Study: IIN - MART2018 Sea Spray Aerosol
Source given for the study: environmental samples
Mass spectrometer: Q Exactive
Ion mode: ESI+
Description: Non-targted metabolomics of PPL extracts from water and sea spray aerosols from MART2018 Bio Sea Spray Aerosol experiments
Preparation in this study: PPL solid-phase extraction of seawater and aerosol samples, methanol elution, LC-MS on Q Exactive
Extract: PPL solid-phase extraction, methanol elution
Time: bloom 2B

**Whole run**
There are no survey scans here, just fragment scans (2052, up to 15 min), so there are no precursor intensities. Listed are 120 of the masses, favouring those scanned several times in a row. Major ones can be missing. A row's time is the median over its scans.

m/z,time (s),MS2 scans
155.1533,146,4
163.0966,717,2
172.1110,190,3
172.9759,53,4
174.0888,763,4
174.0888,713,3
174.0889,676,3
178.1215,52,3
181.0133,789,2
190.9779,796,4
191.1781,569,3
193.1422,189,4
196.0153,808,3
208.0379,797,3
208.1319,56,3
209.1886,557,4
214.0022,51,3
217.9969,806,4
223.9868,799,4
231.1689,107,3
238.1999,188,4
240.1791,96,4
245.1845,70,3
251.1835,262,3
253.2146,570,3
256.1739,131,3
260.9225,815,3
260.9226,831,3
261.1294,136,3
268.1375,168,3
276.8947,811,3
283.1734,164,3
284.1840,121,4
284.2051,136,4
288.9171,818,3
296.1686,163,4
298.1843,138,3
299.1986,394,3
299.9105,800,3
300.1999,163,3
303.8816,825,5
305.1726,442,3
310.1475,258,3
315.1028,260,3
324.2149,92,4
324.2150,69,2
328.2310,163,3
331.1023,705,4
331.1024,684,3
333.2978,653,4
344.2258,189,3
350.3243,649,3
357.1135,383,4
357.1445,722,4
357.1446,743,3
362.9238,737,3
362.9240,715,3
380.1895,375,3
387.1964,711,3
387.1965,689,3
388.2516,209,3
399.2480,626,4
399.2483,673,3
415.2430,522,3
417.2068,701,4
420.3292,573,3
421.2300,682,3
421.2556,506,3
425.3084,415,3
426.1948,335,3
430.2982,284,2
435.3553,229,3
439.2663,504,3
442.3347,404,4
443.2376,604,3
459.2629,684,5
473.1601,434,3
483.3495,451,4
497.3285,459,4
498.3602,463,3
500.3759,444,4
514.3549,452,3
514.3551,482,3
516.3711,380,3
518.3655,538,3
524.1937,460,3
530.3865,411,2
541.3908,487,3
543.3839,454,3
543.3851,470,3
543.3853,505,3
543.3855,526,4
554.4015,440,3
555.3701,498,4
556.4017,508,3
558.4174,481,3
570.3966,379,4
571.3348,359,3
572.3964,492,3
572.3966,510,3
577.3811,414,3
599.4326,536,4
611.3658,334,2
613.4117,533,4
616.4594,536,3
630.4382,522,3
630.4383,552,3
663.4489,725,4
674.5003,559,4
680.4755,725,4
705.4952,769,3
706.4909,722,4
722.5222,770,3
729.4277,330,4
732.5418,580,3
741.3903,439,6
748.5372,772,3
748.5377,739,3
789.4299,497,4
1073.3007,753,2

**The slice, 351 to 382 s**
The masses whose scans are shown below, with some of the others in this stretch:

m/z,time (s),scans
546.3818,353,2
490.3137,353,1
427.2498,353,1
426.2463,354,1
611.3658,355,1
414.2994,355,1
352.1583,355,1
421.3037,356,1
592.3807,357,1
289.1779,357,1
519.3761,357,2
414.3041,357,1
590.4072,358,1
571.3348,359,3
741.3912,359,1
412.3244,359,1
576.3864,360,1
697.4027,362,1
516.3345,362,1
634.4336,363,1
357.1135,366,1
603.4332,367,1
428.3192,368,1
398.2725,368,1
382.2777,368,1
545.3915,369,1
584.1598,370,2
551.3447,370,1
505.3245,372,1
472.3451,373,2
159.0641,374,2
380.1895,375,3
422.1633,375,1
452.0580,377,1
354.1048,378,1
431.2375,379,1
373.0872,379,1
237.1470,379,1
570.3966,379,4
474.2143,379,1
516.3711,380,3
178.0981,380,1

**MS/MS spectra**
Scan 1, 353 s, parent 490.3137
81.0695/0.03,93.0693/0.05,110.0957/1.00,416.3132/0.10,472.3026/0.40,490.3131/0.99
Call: The ion is C28H44NO6+.
Peak formulas, by exact mass:
93.0693 = C7H9+
110.0957 = C7H12N+
416.3132 = C26H42NO3+ (loss of C2H2O3)
472.3026 = C28H42NO5+ (loss of H2O)
490.3131 = precursor

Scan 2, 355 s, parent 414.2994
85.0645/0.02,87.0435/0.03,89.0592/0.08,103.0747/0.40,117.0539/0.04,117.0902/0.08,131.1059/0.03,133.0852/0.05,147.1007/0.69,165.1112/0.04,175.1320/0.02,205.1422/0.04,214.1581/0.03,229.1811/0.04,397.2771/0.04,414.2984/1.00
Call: Small ions: 165.1112 C7H17O4+, 147.1007 C7H15O3+, 133.0852 C6H13O3+, 131.1059 C7H15O2+, 117.0902 C6H13O2+, 117.0539 C5H9O3+, 103.0747 C5H11O2+, 89.0592 C4H9O2+. Formula candidates: C23H44NO3S+ 0.16.

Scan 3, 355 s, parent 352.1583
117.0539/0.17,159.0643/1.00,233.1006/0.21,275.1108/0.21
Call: The ion is C14H26NO9+.
Peak formulas, by exact mass:
117.0539 = C5H9O3+
159.0643 = C7H11O4+
233.1006 = C10H17O6+
275.1108 = C12H19O7+ (loss of C2H7NO2)

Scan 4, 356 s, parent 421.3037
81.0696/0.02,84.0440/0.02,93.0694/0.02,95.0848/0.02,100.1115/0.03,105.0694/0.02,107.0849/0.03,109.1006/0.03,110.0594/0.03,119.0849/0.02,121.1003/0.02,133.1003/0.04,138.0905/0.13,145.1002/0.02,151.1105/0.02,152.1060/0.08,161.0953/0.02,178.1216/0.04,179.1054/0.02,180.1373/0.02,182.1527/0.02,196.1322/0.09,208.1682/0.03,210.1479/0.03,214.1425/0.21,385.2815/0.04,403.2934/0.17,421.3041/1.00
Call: Ion C24H41N2O4+, likely [M+H]+ of C24H40N2O4; structure open.
Peak formulas, by exact mass:
81.0696 = C6H9+
84.0440 = C4H6NO+
93.0694 = C7H9+
95.0848 = C7H11+
100.1115 = C6H14N+
105.0694 = C8H9+
107.0849 = C8H11+
109.1006 = C8H13+
110.0594 = C6H8NO+
119.0849 = C9H11+
121.1003 = C9H13+
133.1003 = C10H13+
138.0905 = C8H12NO+
145.1002 = C11H13+
151.1105 = C10H15O+
152.1060 = C9H14NO+
161.0953 = C11H13O+
178.1216 = C11H16NO+
179.1054 = C11H15O2+
180.1373 = C11H18NO+
182.1527 = C11H20NO+
196.1322 = C11H18NO2+
208.1682 = C13H22NO+
210.1479 = C12H20NO2+
214.1425 = C11H20NO3+
385.2815 = C24H37N2O2+ (loss of 2 H2O)
403.2934 = C24H39N2O3+ (loss of H2O)
421.3041 = precursor

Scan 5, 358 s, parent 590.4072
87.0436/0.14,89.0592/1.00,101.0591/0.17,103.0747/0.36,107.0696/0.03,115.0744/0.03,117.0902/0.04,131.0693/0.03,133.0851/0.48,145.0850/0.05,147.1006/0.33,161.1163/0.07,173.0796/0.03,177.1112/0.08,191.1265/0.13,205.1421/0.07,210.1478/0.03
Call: Ion C27H60NO12+, likely [M+NH4]+ of C27H56O12; structure open. Likely class: Organooxygen compounds.
Peak formulas, by exact mass:
87.0436 = C4H7O2+
89.0592 = C4H9O2+
101.0591 = C5H9O2+
103.0747 = C5H11O2+
133.0851 = C6H13O3+
145.0850 = C7H13O3+
147.1006 = C7H15O3+
161.1163 = C8H17O3+
177.1112 = C8H17O4+
191.1265 = C9H19O4+
205.1421 = C10H21O4+

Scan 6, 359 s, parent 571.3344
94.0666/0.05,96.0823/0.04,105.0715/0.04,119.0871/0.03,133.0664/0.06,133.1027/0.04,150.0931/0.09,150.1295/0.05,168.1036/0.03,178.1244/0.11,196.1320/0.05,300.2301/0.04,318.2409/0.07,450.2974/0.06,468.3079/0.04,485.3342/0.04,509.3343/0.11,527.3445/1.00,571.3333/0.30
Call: Ion C32H47N2O7+, likely [M+H]+ of C32H46N2O7; structure open.
Peak formulas, by exact mass:
196.1320 = C11H18NO2+
300.2301 = C20H30NO+
318.2409 = C20H32NO2+
450.2974 = C29H40NO3+
485.3342 = C29H45N2O4+ (loss of C3H2O3)
509.3343 = C31H45N2O4+ (loss of CH2O3)
527.3445 = C31H47N2O5+ (loss of CO2)
571.3333 = precursor

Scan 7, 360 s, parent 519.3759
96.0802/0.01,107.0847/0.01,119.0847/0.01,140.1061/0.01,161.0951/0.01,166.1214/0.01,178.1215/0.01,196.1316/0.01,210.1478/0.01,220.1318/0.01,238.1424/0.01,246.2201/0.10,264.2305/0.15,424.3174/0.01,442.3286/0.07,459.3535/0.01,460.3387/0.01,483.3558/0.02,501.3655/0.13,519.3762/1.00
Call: The ion is C30H51N2O5+.
Peak formulas, by exact mass:
96.0802 = C6H10N+
119.0847 = C9H11+
140.1061 = C8H14NO+
166.1214 = C10H16NO+
178.1215 = C11H16NO+
196.1316 = C11H18NO2+
238.1424 = C13H20NO3+
246.2201 = C17H28N+
264.2305 = C17H30NO+
424.3174 = C28H42NO2+
442.3286 = C28H44NO3+ (loss of C2H7NO2)
483.3558 = C30H47N2O3+ (loss of 2 H2O)
501.3655 = C30H49N2O4+ (loss of H2O)
519.3762 = precursor

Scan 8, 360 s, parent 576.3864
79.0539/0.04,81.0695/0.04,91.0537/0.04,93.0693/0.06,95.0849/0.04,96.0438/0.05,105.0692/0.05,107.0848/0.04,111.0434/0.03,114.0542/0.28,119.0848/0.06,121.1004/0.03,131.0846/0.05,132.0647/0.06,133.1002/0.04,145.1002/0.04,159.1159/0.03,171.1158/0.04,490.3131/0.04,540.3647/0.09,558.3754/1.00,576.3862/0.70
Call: The ion is C33H54NO7+.
Peak formulas, by exact mass:
81.0695 = C6H9+
93.0693 = C7H9+
95.0849 = C7H11+
96.0438 = C5H6NO+
105.0692 = C8H9+
107.0848 = C8H11+
114.0542 = C5H8NO2+
119.0848 = C9H11+
131.0846 = C10H11+
132.0647 = C5H10NO3+
133.1002 = C10H13+
145.1002 = C11H13+
490.3131 = C28H44NO6+ (loss of C5H10O)
540.3647 = C33H50NO5+ (loss of 2 H2O)
558.3754 = C33H52NO6+ (loss of H2O)
576.3862 = precursor

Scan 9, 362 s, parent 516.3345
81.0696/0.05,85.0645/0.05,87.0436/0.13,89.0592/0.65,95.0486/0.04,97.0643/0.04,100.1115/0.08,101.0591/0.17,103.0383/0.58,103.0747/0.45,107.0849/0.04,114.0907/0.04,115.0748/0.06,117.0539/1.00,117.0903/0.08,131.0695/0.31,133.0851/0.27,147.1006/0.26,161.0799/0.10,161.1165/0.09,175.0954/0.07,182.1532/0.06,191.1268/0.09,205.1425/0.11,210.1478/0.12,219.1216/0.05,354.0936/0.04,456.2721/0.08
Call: Ion C23H50NO11+, likely [M+NH4]+ of C23H46O11; structure open.
Peak formulas, by exact mass:
81.0696 = C6H9+
85.0645 = C5H9O+
87.0436 = C4H7O2+
89.0592 = C4H9O2+
95.0486 = C6H7O+
101.0591 = C5H9O2+
103.0383 = C4H7O3+
103.0747 = C5H11O2+
115.0748 = C6H11O2+
117.0539 = C5H9O3+
117.0903 = C6H13O2+
131.0695 = C6H11O3+
133.0851 = C6H13O3+
147.1006 = C7H15O3+
161.0799 = C7H13O4+
161.1165 = C8H17O3+
175.0954 = C8H15O4+
182.1532 = C11H20NO+
191.1268 = C9H19O4+
205.1425 = C10H21O4+
210.1478 = C12H20NO2+
219.1216 = C10H19O5+

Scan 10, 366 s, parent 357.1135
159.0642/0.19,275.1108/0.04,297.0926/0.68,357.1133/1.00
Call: Ion C14H22NaO9+, likely [M+Na]+ of C14H22O9; structure open.
Candidates for C14H22O9 [M+Na]+, with the chance of each:
[2-acetyloxy-3-(2,3-diacetyloxypropoxy)propyl] acetate, CC(=O)OCC(COCC(COC(C)=O)OC(C)=O)OC(C)=O: 43%
CC(=O)OCC(COC(C)=O)OCC(COC(C)=O)OC(C)=O: 13%
CC(=O)OCC(COC(C)=O)OC(COC(C)=O)COC(C)=O: 9%
something else: 35%
Peak formulas, by exact mass:
159.0642 = C7H11O4+
275.1108 = C12H19O7+ (loss of C2H3NaO2)
297.0926 = C12H18NaO7+ (loss of C2H4O2)
357.1133 = precursor

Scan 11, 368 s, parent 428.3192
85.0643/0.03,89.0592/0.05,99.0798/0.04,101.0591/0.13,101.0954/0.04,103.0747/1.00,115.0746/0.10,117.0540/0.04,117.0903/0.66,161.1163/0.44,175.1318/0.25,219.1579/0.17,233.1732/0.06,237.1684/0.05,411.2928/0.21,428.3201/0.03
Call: Ion C20H46NO8+, likely [M+NH4]+ of C20H42O8; structure open. Likely class: Glycerolipids.
Peak formulas, by exact mass:
89.0592 = C4H9O2+
99.0798 = C6H11O+
101.0591 = C5H9O2+
101.0954 = C6H13O+
103.0747 = C5H11O2+
115.0746 = C6H11O2+
117.0903 = C6H13O2+
161.1163 = C8H17O3+
175.1318 = C9H19O3+
219.1579 = C11H23O4+
233.1732 = C12H25O4+
237.1684 = C11H25O5+
411.2928 = C20H43O8+ (loss of NH3)
428.3201 = precursor

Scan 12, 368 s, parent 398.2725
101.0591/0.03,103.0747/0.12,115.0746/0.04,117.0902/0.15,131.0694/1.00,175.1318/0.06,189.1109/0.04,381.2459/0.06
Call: Ion C18H40NO8+, likely [M+NH4]+ of C18H36O8; structure open. Likely class: Organooxygen compounds.
Candidates for C18H36O8 [M+NH4]+, with the chance of each:
CC(O)COC(C)COC(C)COC(C)COC(C)COC(C)C(=O)O (in silico): 14%
CC(O)COC(C)COC(C)COC(C)C(=O)OC(C)COC(C)CO: 5%
something else: 81%
Peak formulas, by exact mass:
103.0747 = C5H11O2+
117.0902 = C6H13O2+
131.0694 = C6H11O3+
175.1318 = C9H19O3+
381.2459 = C18H37O8+ (loss of NH3)

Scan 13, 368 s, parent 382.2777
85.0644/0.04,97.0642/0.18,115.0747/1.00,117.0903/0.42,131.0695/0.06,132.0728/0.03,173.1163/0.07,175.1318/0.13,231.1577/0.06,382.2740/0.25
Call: Ion C18H40NO7+, likely [M+NH4]+ of C18H36O7; structure open. Likely class: Organooxygen compounds.
Candidates for C18H36O7 [M+NH4]+, with the chance of each:
CC(O)COC(C)COC(C)COC(C)COC(C)COCC1CO1 (in silico): 7%
CC(O)COC(C)COCC(C)OCC(C)OCC1COC(C)(C)O1: 4%
CC(=O)COCC(C)OCC(C)OCC(C)OCC(C)OCC(C)O (in silico): 3%
something else: 86%
Peak formulas, by exact mass:
97.0642 = C6H9O+
115.0747 = C6H11O2+
117.0903 = C6H13O2+
131.0695 = C6H11O3+
173.1163 = C9H17O3+
175.1318 = C9H19O3+
382.2740 = precursor

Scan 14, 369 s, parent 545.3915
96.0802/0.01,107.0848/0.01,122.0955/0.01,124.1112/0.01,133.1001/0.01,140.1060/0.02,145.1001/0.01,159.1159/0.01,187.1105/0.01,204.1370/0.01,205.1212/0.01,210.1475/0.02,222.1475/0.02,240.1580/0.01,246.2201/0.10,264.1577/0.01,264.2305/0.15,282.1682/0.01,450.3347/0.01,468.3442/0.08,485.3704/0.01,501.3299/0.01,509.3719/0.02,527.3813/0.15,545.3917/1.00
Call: The ion is C32H53N2O5+.
Peak formulas, by exact mass:
96.0802 = C6H10N+
107.0848 = C8H11+
140.1060 = C8H14NO+
145.1001 = C11H13+
187.1105 = C13H15O+
204.1370 = C13H18NO+
205.1212 = C13H17O2+
210.1475 = C12H20NO2+
222.1475 = C13H20NO2+
240.1580 = C13H22NO3+
246.2201 = C17H28N+
264.1577 = C15H22NO3+
264.2305 = C17H30NO+
282.1682 = C15H24NO4+
450.3347 = C30H44NO2+
468.3442 = C30H46NO3+ (loss of C2H7NO2)
485.3704 = C30H49N2O3+ (loss of C2H4O2)
501.3299 = C29H45N2O5+ (loss of C3H8)
509.3719 = C32H49N2O3+ (loss of 2 H2O)
527.3813 = C32H51N2O4+ (loss of H2O)
545.3917 = precursor

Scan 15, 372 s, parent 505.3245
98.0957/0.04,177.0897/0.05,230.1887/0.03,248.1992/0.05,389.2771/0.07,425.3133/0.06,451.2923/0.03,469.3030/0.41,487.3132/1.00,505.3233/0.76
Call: Ion C28H45N2O6+, likely [M+H]+ of C28H44N2O6; structure open.
Peak formulas, by exact mass:
98.0957 = C6H12N+
177.0897 = C11H13O2+
248.1992 = C16H26NO+
389.2771 = C23H37N2O3+
425.3133 = C27H41N2O2+ (loss of CH4O4)
469.3030 = C28H41N2O4+ (loss of 2 H2O)
487.3132 = C28H43N2O5+ (loss of H2O)
505.3233 = precursor

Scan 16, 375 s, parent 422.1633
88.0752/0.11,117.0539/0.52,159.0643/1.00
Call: The ion is C17H28NO11+. Likely class: Glycerolipids.
Peak formulas, by exact mass:
117.0539 = C5H9O3+
159.0643 = C7H11O4+

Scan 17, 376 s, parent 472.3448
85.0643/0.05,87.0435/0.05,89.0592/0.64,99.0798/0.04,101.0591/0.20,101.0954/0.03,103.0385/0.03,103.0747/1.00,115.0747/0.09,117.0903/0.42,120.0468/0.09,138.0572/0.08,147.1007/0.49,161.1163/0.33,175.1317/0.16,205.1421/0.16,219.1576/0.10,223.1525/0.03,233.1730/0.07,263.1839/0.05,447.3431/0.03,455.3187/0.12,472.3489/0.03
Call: Ion C22H50NO9+, likely [M+NH4]+ of C22H46O9; structure open. Likely class: Organooxygen compounds.
Peak formulas, by exact mass:
85.0643 = C5H9O+
87.0435 = C4H7O2+
89.0592 = C4H9O2+
101.0591 = C5H9O2+
103.0747 = C5H11O2+
115.0747 = C6H11O2+
117.0903 = C6H13O2+
147.1007 = C7H15O3+
161.1163 = C8H17O3+
175.1317 = C9H19O3+
205.1421 = C10H21O4+
219.1576 = C11H23O4+
233.1730 = C12H25O4+
455.3187 = C22H47O9+ (loss of NH3)
472.3489 = precursor

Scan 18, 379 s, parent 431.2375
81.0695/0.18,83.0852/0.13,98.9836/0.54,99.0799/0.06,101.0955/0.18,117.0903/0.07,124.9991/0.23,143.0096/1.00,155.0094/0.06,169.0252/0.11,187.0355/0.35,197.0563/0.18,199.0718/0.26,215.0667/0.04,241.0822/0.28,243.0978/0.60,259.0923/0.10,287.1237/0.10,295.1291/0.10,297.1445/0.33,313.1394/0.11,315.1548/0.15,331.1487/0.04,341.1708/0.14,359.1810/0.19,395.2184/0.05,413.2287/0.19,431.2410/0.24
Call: Ion C18H40O9P+, likely [M+H]+ of C18H39O9P; structure open. Likely class: Organic phosphoric acids and derivatives.
Peak formulas, by exact mass:
81.0695 = C6H9+
83.0852 = C6H11+
98.9836 = H4O4P+
99.0799 = C6H11O+
101.0955 = C6H13O+
117.0903 = C6H13O2+
124.9991 = C2H6O4P+
143.0096 = C2H8O5P+
155.0094 = C3H8O5P+
169.0252 = C4H10O5P+
187.0355 = C4H12O6P+
197.0563 = C6H14O5P+
199.0718 = C6H16O5P+
215.0667 = C6H16O6P+
241.0822 = C8H18O6P+
243.0978 = C8H20O6P+
259.0923 = C8H20O7P+
287.1237 = C10H24O7P+
297.1445 = C12H26O6P+
313.1394 = C12H26O7P+
315.1548 = C12H28O7P+
331.1487 = C12H28O8P+
341.1708 = C14H30O7P+ (loss of C4H10O2)
359.1810 = C14H32O8P+ (loss of C4H8O)
413.2287 = C18H38O8P+ (loss of H2O)
431.2410 = precursor

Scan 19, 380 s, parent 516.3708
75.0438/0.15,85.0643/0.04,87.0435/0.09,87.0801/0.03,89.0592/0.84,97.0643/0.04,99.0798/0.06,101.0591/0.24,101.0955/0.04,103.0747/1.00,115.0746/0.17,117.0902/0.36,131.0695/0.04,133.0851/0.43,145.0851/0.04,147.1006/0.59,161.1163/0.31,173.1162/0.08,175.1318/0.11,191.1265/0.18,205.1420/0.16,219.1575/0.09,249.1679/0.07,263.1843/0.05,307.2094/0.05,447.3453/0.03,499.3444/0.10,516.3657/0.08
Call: Ion C24H54NO10+, likely [M+NH4]+ of C24H50O10; structure open.
Peak formulas, by exact mass:
75.0438 = C3H7O2+
87.0435 = C4H7O2+
89.0592 = C4H9O2+
97.0643 = C6H9O+
99.0798 = C6H11O+
101.0591 = C5H9O2+
103.0747 = C5H11O2+
115.0746 = C6H11O2+
117.0902 = C6H13O2+
131.0695 = C6H11O3+
133.0851 = C6H13O3+
147.1006 = C7H15O3+
161.1163 = C8H17O3+
173.1162 = C9H17O3+
175.1318 = C9H19O3+
191.1265 = C9H19O4+
205.1420 = C10H21O4+
219.1575 = C11H23O4+
249.1679 = C12H25O5+
263.1843 = C13H27O5+
499.3444 = C24H51O10+ (loss of NH3)
516.3657 = precursor

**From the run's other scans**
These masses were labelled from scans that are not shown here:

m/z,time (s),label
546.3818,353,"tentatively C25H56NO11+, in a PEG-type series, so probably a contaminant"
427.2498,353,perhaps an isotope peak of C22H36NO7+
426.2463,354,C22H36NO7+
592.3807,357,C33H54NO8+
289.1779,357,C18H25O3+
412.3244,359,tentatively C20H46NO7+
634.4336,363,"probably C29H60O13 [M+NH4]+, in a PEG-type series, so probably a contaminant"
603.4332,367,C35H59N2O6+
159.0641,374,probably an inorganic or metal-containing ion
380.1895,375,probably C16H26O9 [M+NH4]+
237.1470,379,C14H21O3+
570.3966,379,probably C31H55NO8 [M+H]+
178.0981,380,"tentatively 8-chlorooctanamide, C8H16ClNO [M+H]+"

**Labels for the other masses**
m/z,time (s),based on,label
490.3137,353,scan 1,C28H44NO6+
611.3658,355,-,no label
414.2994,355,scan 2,no label
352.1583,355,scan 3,C14H26NO9+
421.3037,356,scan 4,probably C24H40N2O4 [M+H]+
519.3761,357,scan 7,C30H51N2O5+
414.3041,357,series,"likely a PEG-type polymer or detergent, one of a series 44.026 Da apart in neutral mass"
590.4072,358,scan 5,"probably C27H56O12 [M+NH4]+, in a PEG-type series, so probably a contaminant"
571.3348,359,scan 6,probably C32H46N2O7 [M+H]+
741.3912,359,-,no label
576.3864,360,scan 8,C33H54NO7+
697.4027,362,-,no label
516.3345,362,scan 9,probably C23H46O11 [M+NH4]+
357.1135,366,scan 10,probably C14H22O9 [M+Na]+
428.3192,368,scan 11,"probably C20H42O8 [M+NH4]+, in a PEG-type series, so probably a contaminant"
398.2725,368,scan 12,probably C18H36O8 [M+NH4]+
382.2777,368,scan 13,probably C18H36O7 [M+NH4]+
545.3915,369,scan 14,C32H53N2O5+
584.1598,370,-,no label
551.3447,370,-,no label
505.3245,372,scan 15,probably C28H44N2O6 [M+H]+
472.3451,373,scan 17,"probably C22H46O9 [M+NH4]+, in a PEG-type series, so probably a contaminant"
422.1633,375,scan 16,C17H28NO11+
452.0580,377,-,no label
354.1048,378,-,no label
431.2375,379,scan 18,probably C18H39O9P [M+H]+
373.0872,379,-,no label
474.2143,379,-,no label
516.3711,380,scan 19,"probably C24H50O10 [M+NH4]+, in a PEG-type series, so probably a contaminant"